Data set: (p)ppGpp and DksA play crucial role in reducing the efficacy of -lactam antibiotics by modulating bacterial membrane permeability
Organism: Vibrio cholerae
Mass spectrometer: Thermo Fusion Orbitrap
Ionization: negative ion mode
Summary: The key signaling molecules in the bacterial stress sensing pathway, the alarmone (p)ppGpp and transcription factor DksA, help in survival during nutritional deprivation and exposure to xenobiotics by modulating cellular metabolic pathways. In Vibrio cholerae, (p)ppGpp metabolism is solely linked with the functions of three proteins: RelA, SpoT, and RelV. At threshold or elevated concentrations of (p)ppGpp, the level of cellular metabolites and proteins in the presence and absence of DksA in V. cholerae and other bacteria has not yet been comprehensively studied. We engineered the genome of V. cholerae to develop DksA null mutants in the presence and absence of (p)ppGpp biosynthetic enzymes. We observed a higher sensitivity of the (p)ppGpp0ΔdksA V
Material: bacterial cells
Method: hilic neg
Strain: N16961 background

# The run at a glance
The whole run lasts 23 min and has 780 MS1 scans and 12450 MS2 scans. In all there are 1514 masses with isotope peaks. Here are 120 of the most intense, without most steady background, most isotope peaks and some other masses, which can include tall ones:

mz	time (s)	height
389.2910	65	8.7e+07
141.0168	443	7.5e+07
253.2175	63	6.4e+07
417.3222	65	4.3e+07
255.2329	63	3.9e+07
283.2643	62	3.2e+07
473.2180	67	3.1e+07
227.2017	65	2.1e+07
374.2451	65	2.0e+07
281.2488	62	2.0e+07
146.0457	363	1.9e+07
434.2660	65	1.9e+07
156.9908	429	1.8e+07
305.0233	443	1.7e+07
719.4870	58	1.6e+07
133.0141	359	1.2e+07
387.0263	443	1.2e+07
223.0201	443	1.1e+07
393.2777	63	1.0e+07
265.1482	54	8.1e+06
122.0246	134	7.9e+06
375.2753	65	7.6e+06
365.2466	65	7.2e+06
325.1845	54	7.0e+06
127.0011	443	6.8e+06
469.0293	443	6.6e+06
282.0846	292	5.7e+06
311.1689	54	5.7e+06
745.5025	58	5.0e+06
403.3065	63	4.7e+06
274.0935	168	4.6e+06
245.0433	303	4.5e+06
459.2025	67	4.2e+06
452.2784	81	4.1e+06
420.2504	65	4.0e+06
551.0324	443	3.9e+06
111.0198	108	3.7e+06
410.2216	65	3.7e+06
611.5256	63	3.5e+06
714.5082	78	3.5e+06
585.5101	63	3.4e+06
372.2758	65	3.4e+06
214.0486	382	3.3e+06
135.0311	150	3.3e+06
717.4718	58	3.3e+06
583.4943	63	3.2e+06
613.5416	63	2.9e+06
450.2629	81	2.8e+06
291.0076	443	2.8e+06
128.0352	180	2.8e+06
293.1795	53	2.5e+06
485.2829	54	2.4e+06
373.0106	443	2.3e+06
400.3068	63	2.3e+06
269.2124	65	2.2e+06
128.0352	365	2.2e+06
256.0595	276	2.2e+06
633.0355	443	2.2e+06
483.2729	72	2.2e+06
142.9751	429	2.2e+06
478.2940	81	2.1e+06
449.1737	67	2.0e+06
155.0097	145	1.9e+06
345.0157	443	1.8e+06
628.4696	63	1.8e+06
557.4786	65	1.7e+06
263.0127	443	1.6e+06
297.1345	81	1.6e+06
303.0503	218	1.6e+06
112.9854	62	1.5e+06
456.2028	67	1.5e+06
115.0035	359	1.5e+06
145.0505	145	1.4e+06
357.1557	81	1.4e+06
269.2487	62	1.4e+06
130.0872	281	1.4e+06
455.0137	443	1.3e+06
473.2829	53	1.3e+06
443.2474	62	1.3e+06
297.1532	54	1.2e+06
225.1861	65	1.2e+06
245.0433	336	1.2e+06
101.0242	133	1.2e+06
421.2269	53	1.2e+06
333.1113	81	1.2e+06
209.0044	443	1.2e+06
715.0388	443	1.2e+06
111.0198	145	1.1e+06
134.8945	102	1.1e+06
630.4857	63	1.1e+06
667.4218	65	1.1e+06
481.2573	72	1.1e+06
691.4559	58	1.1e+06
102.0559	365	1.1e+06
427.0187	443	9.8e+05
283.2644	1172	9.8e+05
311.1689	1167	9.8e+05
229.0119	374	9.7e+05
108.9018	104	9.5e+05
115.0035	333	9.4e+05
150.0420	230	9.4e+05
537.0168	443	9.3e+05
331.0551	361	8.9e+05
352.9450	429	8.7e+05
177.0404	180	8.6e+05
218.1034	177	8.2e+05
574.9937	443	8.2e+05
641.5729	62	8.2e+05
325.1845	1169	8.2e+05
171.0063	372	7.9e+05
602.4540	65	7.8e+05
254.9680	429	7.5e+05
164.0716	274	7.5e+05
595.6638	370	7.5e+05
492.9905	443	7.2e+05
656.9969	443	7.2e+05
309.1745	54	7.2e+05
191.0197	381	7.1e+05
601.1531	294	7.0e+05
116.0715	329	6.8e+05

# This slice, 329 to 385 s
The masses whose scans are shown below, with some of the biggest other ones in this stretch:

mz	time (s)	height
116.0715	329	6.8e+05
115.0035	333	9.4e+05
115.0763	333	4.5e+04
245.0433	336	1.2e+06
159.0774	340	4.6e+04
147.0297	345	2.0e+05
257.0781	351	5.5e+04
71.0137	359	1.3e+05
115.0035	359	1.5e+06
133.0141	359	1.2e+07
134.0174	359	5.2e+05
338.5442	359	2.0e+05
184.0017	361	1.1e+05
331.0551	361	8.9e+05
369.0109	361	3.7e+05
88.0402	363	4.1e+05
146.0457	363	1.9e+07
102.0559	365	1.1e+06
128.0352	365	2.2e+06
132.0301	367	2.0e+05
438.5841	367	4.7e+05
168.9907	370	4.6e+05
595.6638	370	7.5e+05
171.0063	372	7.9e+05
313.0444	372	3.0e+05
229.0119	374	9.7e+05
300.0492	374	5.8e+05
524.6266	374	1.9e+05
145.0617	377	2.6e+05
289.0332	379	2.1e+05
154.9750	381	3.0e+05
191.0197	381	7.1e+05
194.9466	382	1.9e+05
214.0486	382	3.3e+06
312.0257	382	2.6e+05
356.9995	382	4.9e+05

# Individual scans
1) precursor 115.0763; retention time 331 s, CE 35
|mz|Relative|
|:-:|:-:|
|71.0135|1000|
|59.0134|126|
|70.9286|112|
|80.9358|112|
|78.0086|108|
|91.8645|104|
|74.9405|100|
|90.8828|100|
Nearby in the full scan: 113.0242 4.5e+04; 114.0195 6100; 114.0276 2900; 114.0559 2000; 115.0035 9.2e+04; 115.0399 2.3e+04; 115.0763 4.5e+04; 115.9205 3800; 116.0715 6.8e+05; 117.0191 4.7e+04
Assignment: Likely formula C6H12O2 ([M-H]-, ion C6H11O2-). Estimated probability 0.95.
Peaks: m/z 59.0134 C2H3O2- (C4H8 lost); m/z 71.0135 C3H3O2- (C3H8 lost)

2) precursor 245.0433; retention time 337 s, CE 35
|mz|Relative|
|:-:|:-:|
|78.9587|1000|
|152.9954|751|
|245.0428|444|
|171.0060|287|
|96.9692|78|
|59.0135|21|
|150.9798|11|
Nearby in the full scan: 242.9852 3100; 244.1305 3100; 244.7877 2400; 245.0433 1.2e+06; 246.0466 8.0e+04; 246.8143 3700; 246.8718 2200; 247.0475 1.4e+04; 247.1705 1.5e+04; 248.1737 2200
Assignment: Composition C6H14O8P-; not identified further. Estimated probability 1.00.
Peaks: m/z 78.9587 O3P-; m/z 96.9692 H2O4P-; m/z 152.9954 C3H6O5P- (C3H8O3 lost); m/z 171.0060 C3H8O6P- (C3H6O2 lost); m/z 245.0428 precursor

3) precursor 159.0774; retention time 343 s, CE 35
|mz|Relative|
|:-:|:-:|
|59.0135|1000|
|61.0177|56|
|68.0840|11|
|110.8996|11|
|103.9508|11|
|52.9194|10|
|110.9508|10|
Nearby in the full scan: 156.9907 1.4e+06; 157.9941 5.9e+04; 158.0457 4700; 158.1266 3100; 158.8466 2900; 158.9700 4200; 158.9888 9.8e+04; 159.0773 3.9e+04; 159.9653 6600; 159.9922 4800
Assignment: Composition C6H11N2O3-; not identified further. Estimated probability 0.93.
Peaks: m/z 59.0135 C2H3O2-

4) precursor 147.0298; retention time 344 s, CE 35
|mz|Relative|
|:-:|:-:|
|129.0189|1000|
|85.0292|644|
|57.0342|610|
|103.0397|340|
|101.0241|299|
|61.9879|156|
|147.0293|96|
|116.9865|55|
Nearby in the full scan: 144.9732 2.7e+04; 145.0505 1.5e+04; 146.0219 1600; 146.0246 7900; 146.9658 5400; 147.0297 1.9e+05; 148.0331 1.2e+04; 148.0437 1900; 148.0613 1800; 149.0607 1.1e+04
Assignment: Putatively 2-Hydroxyglutaric acid (C5H8O5, [M-H]-): O=C(O)CCC(O)C(=O)O Ambiguous: 3-Hydroxyglutaric acid (O=C(O)CC(O)CC(=O)O) fits too. (Organic acids and derivatives > Hydroxy acids and derivatives).
Peaks: m/z 57.0342 C3H5O- (C2H2O4 lost); m/z 85.0292 C4H5O2- (CH2O3 lost); m/z 101.0241 C4H5O3- (CH2O2 lost); m/z 103.0397 C4H7O3- (CO2 lost); m/z 129.0189 C5H5O4- (H2O lost); m/z 147.0293 precursor

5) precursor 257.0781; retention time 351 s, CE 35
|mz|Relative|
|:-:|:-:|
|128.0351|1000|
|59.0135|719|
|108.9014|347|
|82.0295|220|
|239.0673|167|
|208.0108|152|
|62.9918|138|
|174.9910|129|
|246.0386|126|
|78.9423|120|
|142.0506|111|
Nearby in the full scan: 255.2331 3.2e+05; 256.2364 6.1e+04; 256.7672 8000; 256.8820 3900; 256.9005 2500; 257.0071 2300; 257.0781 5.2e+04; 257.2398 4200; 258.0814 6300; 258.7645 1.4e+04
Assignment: Composition C10H13N2O6-; not identified further. Estimated probability 1.00. Class: Carboxylic acids and derivatives.
Peaks: m/z 59.0135 C2H3O2-; m/z 82.0295 C4H4NO-; m/z 128.0351 C5H6NO3-; m/z 142.0506 C6H8NO3-; m/z 239.0673 C10H11N2O5- (H2O lost)

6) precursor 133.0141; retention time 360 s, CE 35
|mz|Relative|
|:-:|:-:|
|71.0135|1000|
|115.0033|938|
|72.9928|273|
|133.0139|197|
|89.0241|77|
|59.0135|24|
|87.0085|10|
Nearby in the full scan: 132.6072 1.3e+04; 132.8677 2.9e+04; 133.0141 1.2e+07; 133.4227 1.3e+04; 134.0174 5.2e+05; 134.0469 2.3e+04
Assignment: Composition C4H5O5-; not identified further. Estimated probability 1.00. Class: Hydroxy acids and derivatives.
Peaks: m/z 71.0135 C3H3O2- (CH2O3 lost); m/z 72.9928 C2HO3- (C2H4O2 lost); m/z 89.0241 C3H5O3- (CO2 lost); m/z 115.0033 C4H3O4- (H2O lost); m/z 133.0139 precursor

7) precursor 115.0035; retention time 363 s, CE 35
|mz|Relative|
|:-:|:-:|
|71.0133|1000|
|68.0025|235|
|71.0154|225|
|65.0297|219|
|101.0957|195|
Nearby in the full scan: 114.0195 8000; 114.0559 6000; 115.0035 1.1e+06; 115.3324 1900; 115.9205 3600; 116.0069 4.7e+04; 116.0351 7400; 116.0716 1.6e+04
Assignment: Appears at about the same time as scan 6, which has this ion among its fragments, so it may be a piece broken off in the ion source. From this scan alone: Likely formula C4H4O4 ([M-H]-, ion C4H3O4-). Estimated probability 0.92.
Chance of each structure for C4H4O4 [M-H]-: 26% Fumaric acid, O=C(O)C=CC(=O)O; 74% something else
Peaks: m/z 71.0133 C3H3O2- (CO2 lost)

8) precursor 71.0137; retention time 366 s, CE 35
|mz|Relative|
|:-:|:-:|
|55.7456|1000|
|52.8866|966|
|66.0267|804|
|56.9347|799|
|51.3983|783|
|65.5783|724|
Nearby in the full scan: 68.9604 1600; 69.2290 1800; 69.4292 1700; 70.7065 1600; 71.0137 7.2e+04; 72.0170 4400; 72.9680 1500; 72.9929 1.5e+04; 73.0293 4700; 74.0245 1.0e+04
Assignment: Appears at about the same time as scan 7, whose fragments include this mass, so it may be a piece formed before the scan. From this scan alone: Composition C3H3O2-; not identified further. May be an in-source fragment. Some main peaks are unassigned, so the spectrum may be mixed.

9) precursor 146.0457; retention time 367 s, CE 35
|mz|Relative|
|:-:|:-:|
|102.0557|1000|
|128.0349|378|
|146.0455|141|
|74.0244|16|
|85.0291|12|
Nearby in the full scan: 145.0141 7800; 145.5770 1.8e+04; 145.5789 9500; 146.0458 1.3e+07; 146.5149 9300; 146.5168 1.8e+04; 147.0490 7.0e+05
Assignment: glutamic acid, NC(CCC(=O)O)C(=O)O; C5H9NO4, [M-H]-. No standard was run. Estimated probability 0.96. Class: Carboxylic acids and derivatives.
Chance of each structure for C5H9NO4 [M-H]-: 96% glutamic acid, NC(CCC(=O)O)C(=O)O; 4% something else
Peaks: m/z 102.0557 C4H8NO2- (CO2 lost); m/z 128.0349 C5H6NO3- (H2O lost); m/z 146.0455 precursor

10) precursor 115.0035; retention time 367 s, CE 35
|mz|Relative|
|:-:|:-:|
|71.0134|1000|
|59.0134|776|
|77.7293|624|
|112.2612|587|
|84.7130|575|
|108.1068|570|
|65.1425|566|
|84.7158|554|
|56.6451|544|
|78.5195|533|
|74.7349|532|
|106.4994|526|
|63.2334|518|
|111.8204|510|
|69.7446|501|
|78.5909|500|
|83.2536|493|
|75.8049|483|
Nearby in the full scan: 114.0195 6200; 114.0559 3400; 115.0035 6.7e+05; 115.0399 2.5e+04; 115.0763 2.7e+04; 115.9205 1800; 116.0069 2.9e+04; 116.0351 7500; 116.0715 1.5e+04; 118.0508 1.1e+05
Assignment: Elutes with scan 6, which has this ion among its fragments, so it may be a piece broken off in the ion source. From this scan alone: Likely formula C4H4O4 ([M-H]-, ion C4H3O4-). Some main peaks are unassigned, so the spectrum may be mixed.

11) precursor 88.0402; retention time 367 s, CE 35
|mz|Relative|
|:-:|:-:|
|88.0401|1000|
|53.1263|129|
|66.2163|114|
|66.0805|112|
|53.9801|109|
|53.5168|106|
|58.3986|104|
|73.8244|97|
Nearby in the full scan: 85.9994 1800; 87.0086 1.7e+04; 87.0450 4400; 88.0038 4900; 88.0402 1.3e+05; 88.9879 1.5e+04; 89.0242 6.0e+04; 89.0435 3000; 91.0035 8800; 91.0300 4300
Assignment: Best ion formula, uncertain: C3H6NO2-. May be an in-source fragment.

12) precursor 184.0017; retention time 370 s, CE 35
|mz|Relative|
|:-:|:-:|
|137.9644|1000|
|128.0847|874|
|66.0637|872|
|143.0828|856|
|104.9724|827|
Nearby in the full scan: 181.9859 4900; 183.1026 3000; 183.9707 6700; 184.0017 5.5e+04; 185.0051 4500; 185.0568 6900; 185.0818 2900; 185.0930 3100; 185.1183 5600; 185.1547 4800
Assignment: Best ion formula, uncertain: C3H7NO6P-. Some main peaks are unassigned, so the spectrum may be mixed.

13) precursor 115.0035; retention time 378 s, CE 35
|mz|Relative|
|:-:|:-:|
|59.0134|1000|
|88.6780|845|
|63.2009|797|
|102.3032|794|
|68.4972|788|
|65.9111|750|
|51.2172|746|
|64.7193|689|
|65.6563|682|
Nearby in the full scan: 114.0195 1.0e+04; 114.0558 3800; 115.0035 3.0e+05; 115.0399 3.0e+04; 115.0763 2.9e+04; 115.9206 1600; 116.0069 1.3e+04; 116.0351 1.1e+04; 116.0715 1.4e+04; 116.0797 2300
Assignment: This mass peaks at the same time as that of scan 6, whose fragments include this mass, so it may be a piece broken off in the ion source. Without that clue: Best ion formula, uncertain: C4H3O4-. This scan alone may not settle the call. Some main peaks are unassigned, so the spectrum may be mixed.

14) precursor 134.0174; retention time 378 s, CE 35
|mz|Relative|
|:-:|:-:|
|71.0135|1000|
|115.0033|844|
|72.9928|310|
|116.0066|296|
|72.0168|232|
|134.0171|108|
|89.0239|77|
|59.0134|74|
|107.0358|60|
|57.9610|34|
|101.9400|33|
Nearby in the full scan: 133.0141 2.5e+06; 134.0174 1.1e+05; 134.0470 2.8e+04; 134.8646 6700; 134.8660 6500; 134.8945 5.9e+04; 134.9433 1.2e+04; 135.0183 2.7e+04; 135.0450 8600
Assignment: [M-H]- of C4H6O5, probably Malic acid, O=C(O)CC(O)C(=O)O. The selected precursor is its M+1 isotope peak. Estimated probability 0.77.

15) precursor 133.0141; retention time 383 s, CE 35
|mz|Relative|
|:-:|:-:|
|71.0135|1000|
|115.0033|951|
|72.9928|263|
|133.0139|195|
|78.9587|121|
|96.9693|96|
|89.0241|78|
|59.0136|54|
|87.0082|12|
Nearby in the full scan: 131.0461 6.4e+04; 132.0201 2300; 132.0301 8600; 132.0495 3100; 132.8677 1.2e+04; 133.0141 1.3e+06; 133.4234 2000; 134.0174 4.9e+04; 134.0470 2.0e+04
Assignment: Composition C4H5O5-; not identified further. Estimated probability 1.00.
Peaks: m/z 59.0136 C2H3O2- (C2H2O3 lost); m/z 71.0135 C3H3O2- (CH2O3 lost); m/z 72.9928 C2HO3- (C2H4O2 lost); m/z 89.0241 C3H5O3- (CO2 lost); m/z 115.0033 C4H3O4- (H2O lost); m/z 133.0139 precursor

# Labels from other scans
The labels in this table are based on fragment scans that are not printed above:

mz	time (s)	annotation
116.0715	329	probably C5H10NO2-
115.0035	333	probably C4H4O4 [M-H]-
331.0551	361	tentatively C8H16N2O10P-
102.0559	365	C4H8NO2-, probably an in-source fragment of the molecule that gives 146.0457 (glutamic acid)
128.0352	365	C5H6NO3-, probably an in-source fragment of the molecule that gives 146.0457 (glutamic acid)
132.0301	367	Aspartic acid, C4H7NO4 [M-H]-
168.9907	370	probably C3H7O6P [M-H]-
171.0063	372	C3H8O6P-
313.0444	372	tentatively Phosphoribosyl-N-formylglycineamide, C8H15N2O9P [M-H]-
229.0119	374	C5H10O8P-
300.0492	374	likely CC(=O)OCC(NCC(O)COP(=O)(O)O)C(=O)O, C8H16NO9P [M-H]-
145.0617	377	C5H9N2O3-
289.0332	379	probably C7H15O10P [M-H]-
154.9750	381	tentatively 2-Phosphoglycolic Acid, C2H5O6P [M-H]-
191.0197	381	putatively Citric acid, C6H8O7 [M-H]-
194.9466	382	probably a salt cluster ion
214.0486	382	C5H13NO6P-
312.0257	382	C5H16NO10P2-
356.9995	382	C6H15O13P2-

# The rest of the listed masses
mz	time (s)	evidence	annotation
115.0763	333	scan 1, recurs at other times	probably C6H12O2 [M-H]- (perhaps background, or a peak's tail)
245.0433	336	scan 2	C6H14O8P-
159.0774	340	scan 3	C6H11N2O3-
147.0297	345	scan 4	putatively 2-Hydroxyglutaric acid or an isomer, C5H8O5 [M-H]-
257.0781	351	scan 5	C10H13N2O6-
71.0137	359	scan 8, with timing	C3H3O2-, probably an in-source fragment of the molecule that gives 133.0141 (C4H5O5-)
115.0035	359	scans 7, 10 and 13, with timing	C4H3O4-, probably an in-source fragment of the molecule that gives 133.0141 (C4H5O5-)
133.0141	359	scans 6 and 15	C4H5O5-
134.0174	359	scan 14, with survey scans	probably an isotope peak of 133.0141
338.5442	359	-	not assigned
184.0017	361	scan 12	tentatively C3H7NO6P- (the spectrum may be mixed)
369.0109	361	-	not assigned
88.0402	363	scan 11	tentatively C3H6NO2-
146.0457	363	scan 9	glutamic acid, C5H9NO4 [M-H]-
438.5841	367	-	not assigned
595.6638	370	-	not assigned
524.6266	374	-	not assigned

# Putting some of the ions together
- At 363 s, 3 masses probably come from one molecule, glutamic acid (C5H9NO4): 146.0457 [M-H]-, 102.0559 fragment and 128.0352 fragment.